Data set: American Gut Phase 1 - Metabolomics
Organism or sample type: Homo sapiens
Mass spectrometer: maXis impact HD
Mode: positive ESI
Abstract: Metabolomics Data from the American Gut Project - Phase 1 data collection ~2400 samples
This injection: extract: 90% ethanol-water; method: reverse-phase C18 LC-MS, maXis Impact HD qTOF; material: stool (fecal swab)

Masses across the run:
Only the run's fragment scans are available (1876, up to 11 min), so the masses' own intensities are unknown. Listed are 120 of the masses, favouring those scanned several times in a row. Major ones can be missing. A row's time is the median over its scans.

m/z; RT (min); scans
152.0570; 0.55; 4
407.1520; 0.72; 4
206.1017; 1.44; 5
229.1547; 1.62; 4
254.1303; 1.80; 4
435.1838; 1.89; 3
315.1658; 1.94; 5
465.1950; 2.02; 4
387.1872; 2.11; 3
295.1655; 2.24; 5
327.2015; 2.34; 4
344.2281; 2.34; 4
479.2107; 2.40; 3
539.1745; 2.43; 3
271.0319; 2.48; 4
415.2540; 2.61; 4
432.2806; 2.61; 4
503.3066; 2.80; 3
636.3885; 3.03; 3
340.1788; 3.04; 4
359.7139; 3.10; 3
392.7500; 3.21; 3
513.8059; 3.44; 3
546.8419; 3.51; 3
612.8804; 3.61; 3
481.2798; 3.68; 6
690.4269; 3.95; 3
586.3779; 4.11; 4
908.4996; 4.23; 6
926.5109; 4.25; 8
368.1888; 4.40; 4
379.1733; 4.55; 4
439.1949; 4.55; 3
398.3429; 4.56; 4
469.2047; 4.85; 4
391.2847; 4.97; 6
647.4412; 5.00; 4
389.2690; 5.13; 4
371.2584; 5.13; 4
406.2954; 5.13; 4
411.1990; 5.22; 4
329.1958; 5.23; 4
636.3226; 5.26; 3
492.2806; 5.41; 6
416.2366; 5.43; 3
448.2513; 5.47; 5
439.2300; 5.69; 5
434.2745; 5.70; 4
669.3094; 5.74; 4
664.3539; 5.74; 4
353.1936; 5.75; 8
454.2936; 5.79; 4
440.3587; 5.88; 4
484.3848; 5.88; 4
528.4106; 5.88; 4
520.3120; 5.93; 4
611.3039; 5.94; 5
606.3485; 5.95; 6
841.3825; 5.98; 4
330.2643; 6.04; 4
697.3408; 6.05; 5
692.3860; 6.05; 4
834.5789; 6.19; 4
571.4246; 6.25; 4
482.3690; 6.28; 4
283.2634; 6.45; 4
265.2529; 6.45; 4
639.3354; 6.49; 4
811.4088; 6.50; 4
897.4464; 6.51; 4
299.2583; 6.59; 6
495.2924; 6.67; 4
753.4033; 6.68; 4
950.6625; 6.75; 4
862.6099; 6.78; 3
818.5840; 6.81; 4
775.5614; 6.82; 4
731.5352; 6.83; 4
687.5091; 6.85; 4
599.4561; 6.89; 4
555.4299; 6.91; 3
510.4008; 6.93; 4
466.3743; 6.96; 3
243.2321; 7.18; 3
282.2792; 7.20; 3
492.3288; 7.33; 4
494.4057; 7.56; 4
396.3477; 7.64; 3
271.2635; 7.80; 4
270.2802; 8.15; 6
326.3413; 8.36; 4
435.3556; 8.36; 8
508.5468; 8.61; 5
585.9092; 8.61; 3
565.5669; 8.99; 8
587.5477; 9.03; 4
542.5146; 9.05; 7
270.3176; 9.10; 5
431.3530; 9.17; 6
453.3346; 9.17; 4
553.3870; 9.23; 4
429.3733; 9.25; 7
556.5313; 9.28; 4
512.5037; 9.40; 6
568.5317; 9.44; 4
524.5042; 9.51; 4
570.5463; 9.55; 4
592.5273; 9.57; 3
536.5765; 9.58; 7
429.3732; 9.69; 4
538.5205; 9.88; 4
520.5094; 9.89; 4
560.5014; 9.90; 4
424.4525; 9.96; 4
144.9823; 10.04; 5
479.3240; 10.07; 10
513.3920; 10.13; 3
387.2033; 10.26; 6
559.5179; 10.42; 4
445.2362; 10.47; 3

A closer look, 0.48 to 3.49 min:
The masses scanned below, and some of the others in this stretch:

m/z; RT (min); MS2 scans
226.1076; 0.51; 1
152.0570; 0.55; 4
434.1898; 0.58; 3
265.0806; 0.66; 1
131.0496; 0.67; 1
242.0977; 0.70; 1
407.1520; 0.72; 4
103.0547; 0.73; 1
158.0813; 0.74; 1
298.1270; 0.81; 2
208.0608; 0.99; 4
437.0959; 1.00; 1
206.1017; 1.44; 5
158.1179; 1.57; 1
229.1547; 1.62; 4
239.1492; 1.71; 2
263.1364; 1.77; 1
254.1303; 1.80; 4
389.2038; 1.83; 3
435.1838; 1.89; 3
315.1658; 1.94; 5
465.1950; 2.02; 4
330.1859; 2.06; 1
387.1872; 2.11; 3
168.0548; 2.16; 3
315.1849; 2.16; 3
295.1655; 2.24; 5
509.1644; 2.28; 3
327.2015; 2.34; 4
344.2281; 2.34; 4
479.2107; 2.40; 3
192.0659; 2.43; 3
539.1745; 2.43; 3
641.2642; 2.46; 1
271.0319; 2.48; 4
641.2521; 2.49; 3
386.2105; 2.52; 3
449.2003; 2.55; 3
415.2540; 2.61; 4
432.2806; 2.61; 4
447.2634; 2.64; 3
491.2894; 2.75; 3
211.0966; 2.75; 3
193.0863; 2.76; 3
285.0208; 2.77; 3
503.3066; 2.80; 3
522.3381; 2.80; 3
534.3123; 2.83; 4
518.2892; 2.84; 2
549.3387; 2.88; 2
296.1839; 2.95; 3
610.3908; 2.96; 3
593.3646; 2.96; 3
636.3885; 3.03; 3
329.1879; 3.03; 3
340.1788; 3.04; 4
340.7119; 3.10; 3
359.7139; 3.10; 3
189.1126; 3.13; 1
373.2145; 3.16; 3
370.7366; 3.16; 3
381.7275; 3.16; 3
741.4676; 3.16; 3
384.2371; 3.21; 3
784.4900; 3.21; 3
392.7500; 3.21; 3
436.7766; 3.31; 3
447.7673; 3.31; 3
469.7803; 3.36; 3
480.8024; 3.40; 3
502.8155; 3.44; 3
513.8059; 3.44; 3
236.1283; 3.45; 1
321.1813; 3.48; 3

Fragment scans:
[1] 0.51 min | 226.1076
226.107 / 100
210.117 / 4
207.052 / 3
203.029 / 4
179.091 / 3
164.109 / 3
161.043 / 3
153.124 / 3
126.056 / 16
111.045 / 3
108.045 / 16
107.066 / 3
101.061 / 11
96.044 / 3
Tentative composition C11H16NO4+.

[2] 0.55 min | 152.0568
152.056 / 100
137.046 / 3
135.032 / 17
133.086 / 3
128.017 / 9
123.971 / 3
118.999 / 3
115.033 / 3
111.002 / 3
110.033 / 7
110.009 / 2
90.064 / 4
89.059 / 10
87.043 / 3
Tentative composition C5H6N5O+.

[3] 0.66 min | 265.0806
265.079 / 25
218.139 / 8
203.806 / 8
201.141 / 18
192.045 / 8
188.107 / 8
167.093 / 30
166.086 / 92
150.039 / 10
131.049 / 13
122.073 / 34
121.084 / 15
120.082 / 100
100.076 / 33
By mass alone: 100.076 C5H10NO+.

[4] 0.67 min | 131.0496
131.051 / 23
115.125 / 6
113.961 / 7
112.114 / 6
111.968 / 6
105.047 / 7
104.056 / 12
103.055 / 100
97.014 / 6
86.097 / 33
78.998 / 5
Losses from the precursor: CO to 103.055.

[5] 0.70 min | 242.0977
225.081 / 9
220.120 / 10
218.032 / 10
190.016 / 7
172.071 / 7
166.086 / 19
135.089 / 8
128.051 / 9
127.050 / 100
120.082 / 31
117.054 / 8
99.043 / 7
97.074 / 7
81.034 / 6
By mass alone: 120.082 C8H10N+, 81.034 C5H5O+. Often a marker: 120.082 (phenylalanine immonium); isomers are possible.

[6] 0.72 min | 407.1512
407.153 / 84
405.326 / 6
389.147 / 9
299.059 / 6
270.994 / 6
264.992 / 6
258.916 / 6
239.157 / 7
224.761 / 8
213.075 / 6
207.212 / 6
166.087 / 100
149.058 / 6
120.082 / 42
By mass alone: 166.087 C9H12NO2+, 120.082 C8H10N+. Often a marker: 120.082 (phenylalanine immonium); isomers are possible.

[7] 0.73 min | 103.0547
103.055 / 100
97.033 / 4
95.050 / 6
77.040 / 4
Composition C8H7+; not identified further. A better scan would help confirm this.

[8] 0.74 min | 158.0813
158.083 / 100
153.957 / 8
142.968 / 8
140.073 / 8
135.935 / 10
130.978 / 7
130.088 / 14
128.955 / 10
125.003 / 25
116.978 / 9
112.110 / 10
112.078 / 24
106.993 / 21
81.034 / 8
Losses from the precursor: CO to 130.088. By mass alone: 81.034 C5H5O+.

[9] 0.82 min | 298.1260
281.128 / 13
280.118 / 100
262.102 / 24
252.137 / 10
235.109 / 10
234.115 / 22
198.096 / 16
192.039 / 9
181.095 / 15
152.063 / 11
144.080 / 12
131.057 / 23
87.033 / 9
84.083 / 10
Composition C12H21NNaO6+; not identified further. Another ion of the same compound would help confirm this.

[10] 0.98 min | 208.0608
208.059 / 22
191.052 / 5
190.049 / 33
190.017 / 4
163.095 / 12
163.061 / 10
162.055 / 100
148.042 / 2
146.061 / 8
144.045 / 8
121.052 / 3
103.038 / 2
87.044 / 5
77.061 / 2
C10H10NO4+; most likely C10H9NO4 as [M+H]+. No structure assigned. A better scan would help confirm this.
Annotated peaks:
m/z 87.044 C4H7O2+
m/z 144.045 C9H6NO+ (CH2O2 + H2O lost)
m/z 146.061 C9H8NO+ (CH2O3 lost)
m/z 162.055 C9H8NO2+ (CH2O2 lost)
m/z 208.059 precursor
Chance of each structure for C10H9NO4 [M+H]+:
11% 2-(6-hydroxy-2-oxo-1,3-dihydroindol-3-yl)acetic acid, O=C(O)CC1C(=O)Nc2cc(O)ccc21
5% 2-(7-hydroxy-2-oxo-1,3-dihydroindol-3-yl)acetic acid, O=C(O)CC1C(=O)Nc2c(O)cccc21
5% 2-(5-hydroxy-2-oxo-1,3-dihydroindol-3-yl)acetic acid, O=C(O)CC1C(=O)Nc2ccc(O)cc21 (in silico)
79% other

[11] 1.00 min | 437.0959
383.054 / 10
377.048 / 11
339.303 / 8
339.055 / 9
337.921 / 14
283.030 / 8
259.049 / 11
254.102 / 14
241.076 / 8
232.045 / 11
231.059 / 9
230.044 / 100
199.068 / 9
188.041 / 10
Comes out with scan 10, and the two masses fit one molecule, C10H9NO4, as [M+H]+ there and [2M+Na]+ here. That would make the ion C20H18N2NaO8+.
Annotated peaks:
m/z 188.041 C3H10NO8+
m/z 230.044 C10H9NNaO4+
m/z 232.045 C8H10NO7+
m/z 241.076 C17H9N2+
m/z 259.049 C14H8N2NaO2+

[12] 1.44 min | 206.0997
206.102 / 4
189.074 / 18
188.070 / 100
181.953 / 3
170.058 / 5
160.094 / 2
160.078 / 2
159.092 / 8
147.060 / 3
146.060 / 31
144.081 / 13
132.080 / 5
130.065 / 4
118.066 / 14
By mass alone: 144.081 C10H10N+.

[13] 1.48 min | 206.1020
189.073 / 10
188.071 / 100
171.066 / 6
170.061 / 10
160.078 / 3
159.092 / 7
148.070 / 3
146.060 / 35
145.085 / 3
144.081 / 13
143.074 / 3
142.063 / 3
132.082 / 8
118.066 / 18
By mass alone: 144.081 C10H10N+, 132.082 C9H10N+, 118.066 C8H8N+.

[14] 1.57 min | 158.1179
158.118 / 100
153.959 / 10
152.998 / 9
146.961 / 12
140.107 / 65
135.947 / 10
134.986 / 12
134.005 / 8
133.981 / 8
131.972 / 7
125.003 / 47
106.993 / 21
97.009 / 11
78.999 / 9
Tentative composition C8H16NO2+.

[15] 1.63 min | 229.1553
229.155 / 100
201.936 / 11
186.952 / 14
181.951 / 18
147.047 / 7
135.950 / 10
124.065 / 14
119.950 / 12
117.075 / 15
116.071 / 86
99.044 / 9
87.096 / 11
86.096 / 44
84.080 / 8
C11H21N2O3+; most likely C11H20N2O3 as [M+H]+. No structure assigned. Likely class: Carboxylic acids and derivatives.
Annotated peaks:
m/z 86.096 C5H12N+
m/z 99.044 C5H7O2+
m/z 116.071 C5H10NO2+
m/z 229.155 precursor
Chance of each structure for C11H20N2O3 [M+H]+:
13% H-Ile-Pro-OH, CCC(C)C(N)C(=O)N1CCCC1C(=O)O
7% Leucylproline, CC(C)CC(N)C(=O)N1CCCC1C(=O)O
80% other

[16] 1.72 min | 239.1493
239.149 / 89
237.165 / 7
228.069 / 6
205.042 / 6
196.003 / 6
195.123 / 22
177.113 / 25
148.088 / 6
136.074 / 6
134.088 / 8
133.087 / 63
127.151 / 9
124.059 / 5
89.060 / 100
Likely pentaethylene glycol, OCCOCCOCCOCCOCCO (C10H22O6, [M+H]+). A better scan would help confirm this.
Annotated peaks:
m/z 89.060 C4H9O2+ (*CCOCCO)
m/z 177.113 C8H17O4+ (*CCOCCOCCOCCO)
m/z 195.123 C8H19O5+ (C2H4O lost)
m/z 239.149 precursor
Chance of each structure for C10H22O6 [M+H]+:
83% pentaethylene glycol, OCCOCCOCCOCCOCCO
17% other

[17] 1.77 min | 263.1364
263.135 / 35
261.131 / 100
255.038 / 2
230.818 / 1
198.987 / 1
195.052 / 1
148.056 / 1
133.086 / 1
Tentative composition C12H20N2NaO3+. Another ion of the same compound would help confirm this.

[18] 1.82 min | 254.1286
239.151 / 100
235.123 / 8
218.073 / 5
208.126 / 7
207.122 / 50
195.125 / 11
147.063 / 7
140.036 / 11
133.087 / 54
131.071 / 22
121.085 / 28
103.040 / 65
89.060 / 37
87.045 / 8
By mass alone: 131.071 C6H11O3+, 103.040 C4H7O3+, 89.060 C4H9O2+, 87.045 C4H7O2+. Often a marker: 89.060 (polyethylene glycol unit); isomers are possible.

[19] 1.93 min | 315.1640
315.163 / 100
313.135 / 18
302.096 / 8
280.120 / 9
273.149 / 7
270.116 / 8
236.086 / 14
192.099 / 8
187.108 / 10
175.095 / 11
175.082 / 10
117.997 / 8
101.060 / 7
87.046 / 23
By mass alone: 101.060 C5H9O2+.

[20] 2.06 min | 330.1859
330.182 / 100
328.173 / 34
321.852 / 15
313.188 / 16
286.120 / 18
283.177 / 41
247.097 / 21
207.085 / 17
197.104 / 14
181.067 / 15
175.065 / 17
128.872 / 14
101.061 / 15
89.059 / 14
By mass alone: 89.059 C4H9O2+. Often a marker: 89.059 (polyethylene glycol unit); isomers are possible.

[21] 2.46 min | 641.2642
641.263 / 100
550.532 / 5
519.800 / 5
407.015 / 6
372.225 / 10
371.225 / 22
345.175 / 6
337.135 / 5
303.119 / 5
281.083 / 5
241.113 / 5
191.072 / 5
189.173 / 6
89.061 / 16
Not annotated.

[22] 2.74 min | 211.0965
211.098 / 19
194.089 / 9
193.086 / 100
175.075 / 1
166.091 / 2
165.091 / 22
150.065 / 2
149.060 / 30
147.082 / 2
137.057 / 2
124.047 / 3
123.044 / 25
C11H15O4+; most likely C11H14O4 as [M+H]+. No structure assigned.
Annotated peaks:
m/z 123.044 C7H7O2+ (C4H8O2 lost)
m/z 149.060 C9H9O2+ (C2H6O2 lost)
m/z 165.091 C10H13O2+ (CH2O2 lost)
m/z 193.086 C11H13O3+ (H2O lost)
m/z 211.098 precursor
Chance of each structure for C11H14O4 [M+H]+:
42% O=C(O)CCCCc1cc(O)cc(O)c1
8% 5-34DiHydroxyPhenylValeric acid, O=C(O)CCCCc1ccc(O)c(O)c1
50% other

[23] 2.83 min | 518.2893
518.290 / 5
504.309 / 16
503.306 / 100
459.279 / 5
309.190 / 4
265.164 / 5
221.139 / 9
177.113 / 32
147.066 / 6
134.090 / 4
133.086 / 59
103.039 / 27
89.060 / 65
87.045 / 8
By mass alone: 147.066 C6H11O4+, 103.039 C4H7O3+, 89.060 C4H9O2+, 87.045 C4H7O2+. Often a marker: 89.060 (polyethylene glycol unit); isomers are possible.

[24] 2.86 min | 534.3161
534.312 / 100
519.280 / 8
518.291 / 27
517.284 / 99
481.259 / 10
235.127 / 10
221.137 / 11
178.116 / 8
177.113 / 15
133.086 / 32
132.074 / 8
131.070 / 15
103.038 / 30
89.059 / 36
By mass alone: 131.070 C6H11O3+, 89.059 C4H9O2+. Often a marker: 89.059 (polyethylene glycol unit); isomers are possible.

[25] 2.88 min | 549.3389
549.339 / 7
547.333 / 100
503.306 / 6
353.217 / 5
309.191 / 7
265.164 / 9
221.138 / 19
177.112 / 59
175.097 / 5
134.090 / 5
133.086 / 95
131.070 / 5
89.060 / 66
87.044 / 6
By mass alone: 131.070 C6H11O3+, 89.060 C4H9O2+, 87.044 C4H7O2+. Often a marker: 89.060 (polyethylene glycol unit); isomers are possible.

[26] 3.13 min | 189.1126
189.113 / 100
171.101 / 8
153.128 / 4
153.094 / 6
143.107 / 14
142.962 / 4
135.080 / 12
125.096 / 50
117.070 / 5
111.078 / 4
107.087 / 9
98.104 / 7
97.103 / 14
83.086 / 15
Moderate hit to Azelaic acid, O=C(O)CCCCCCCC(=O)O; C9H16O4 as [M+H]+. The formula is firmer than the structure. In shorthand, FA 9:1;O2.
Annotated peaks:
m/z 83.086 C6H11+
m/z 107.087 C8H11+
m/z 125.096 C8H13O+ (CH2O2 + H2O lost)
m/z 135.080 C9H11O+ (3 H2O lost)
m/z 143.107 C8H15O2+ (CH2O2 lost)
m/z 171.101 C9H15O3+ (H2O lost)
m/z 189.113 precursor

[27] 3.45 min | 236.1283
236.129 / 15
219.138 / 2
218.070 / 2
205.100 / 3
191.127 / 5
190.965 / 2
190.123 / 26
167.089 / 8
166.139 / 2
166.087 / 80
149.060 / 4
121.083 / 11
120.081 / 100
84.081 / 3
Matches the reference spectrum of Phe-C4:0. Formula C13H17NO3, ion [M+H]+, structure CCCC(=O)NC(Cc1ccccc1)C(=O)O.
Annotated peaks:
m/z 120.081 C8H10N+ phenylalanine immonium
m/z 149.060 C9H9O2+ (*C(Cc1ccccc1)C(=O)O)
m/z 166.087 C9H12NO2+ (*NC(Cc1ccccc1)C(=O)O)
m/z 190.123 C12H16NO+ (CH2O2 lost)
m/z 236.129 precursor

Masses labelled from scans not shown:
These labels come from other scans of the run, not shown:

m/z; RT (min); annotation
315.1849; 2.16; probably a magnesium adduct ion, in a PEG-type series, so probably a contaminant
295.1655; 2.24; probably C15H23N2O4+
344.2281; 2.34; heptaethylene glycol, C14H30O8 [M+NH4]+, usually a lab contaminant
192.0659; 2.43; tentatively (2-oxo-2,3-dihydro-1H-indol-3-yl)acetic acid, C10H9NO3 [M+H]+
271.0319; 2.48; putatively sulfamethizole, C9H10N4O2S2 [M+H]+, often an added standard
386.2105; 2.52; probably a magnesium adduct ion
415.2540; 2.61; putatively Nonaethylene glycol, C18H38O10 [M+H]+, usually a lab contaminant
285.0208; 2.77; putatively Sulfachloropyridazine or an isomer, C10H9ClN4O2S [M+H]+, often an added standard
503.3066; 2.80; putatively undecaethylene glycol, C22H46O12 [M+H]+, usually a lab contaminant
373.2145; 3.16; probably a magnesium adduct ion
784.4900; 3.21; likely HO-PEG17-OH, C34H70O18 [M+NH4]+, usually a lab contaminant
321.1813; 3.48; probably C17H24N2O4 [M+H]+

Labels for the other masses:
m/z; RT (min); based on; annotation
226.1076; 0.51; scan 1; tentatively C11H16NO4+
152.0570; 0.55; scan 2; tentatively C5H6N5O+
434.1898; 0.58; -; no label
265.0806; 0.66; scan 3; no label
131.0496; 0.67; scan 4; no label
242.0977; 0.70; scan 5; no label
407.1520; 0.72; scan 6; no label
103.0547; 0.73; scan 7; probably C8H7+
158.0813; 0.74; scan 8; no label
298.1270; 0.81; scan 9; probably C12H21NNaO6+
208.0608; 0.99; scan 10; probably C10H9NO4 [M+H]+
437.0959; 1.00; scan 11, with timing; probably [2M+Na]+ of the molecule that gives 208.0608 (C10H9NO4)
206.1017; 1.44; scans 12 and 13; no label
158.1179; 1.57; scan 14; tentatively C8H16NO2+
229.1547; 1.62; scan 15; probably C11H20N2O3 [M+H]+
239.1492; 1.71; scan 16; likely pentaethylene glycol, C10H22O6 [M+H]+, usually a lab contaminant
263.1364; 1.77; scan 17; tentatively C12H20N2NaO3+
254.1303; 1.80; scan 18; no label
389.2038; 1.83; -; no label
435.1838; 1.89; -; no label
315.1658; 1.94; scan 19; no label
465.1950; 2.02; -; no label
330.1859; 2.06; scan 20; no label
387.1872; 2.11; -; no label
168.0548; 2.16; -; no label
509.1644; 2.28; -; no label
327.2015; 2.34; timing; probably [M+H]+ of the molecule that gives 344.2281 (heptaethylene glycol), usually a lab contaminant
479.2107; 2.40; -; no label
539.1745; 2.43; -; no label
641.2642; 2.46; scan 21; no label
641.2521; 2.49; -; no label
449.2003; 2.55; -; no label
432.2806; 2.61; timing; probably [M+NH4]+ of the molecule that gives 415.2540 (putatively Nonaethylene glycol), usually a lab contaminant
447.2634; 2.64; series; likely an ethoxylated polymer, in a series 44.026 Da apart in neutral mass
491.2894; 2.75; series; likely an ethoxylated polymer, in a series 44.026 Da apart in neutral mass
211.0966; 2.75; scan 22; probably C11H14O4 [M+H]+
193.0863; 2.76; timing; probably [M+H-H2O]+ of the molecule that gives 211.0966 (C11H14O4)
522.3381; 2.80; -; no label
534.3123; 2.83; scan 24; no label
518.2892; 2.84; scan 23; no label
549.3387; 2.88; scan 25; no label
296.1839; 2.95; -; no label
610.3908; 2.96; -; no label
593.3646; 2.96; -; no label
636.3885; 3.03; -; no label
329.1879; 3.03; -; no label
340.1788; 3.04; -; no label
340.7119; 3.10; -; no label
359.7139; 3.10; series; likely an ethoxylated polymer, in a series 44.026 Da apart in neutral mass
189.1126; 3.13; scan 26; tentatively Azelaic acid or an isomer, C9H16O4 [M+H]+
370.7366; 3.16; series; likely an ethoxylated polymer, in a series 44.026 Da apart in neutral mass
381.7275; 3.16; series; likely an ethoxylated polymer, in a series 44.026 Da apart in neutral mass
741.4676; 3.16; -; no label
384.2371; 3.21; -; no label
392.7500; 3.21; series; likely an ethoxylated polymer, in a series 44.026 Da apart in neutral mass
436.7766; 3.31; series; likely an ethoxylated polymer, in a series 44.026 Da apart in neutral mass
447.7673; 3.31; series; likely an ethoxylated polymer, in a series 44.026 Da apart in neutral mass
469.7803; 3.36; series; likely an ethoxylated polymer, in a series 44.026 Da apart in neutral mass
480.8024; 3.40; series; likely an ethoxylated polymer, in a series 44.026 Da apart in neutral mass
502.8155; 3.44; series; likely an ethoxylated polymer, in a series 44.026 Da apart in neutral mass
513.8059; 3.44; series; likely an ethoxylated polymer, in a series 44.026 Da apart in neutral mass
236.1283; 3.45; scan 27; putatively Phe-C4:0, C13H17NO3 [M+H]+

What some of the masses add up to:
- At 0.99 min, 2 masses probably come from one molecule, C10H9NO4: 208.0608 [M+H]+ and 437.0959 [2M+Na]+.
- At 2.34 min, 2 masses probably come from one molecule, heptaethylene glycol (C14H30O8), usually a lab contaminant: 344.2281 [M+NH4]+ and 327.2015 [M+H]+.
- At 2.61 min, 2 masses probably come from one molecule, putatively Nonaethylene glycol (C18H38O10), usually a lab contaminant: 415.2540 [M+H]+ and 432.2806 [M+NH4]+.
- At 2.75 min, 2 masses probably come from one molecule, C11H14O4: 211.0966 [M+H]+ and 193.0863 [M+H-H2O]+.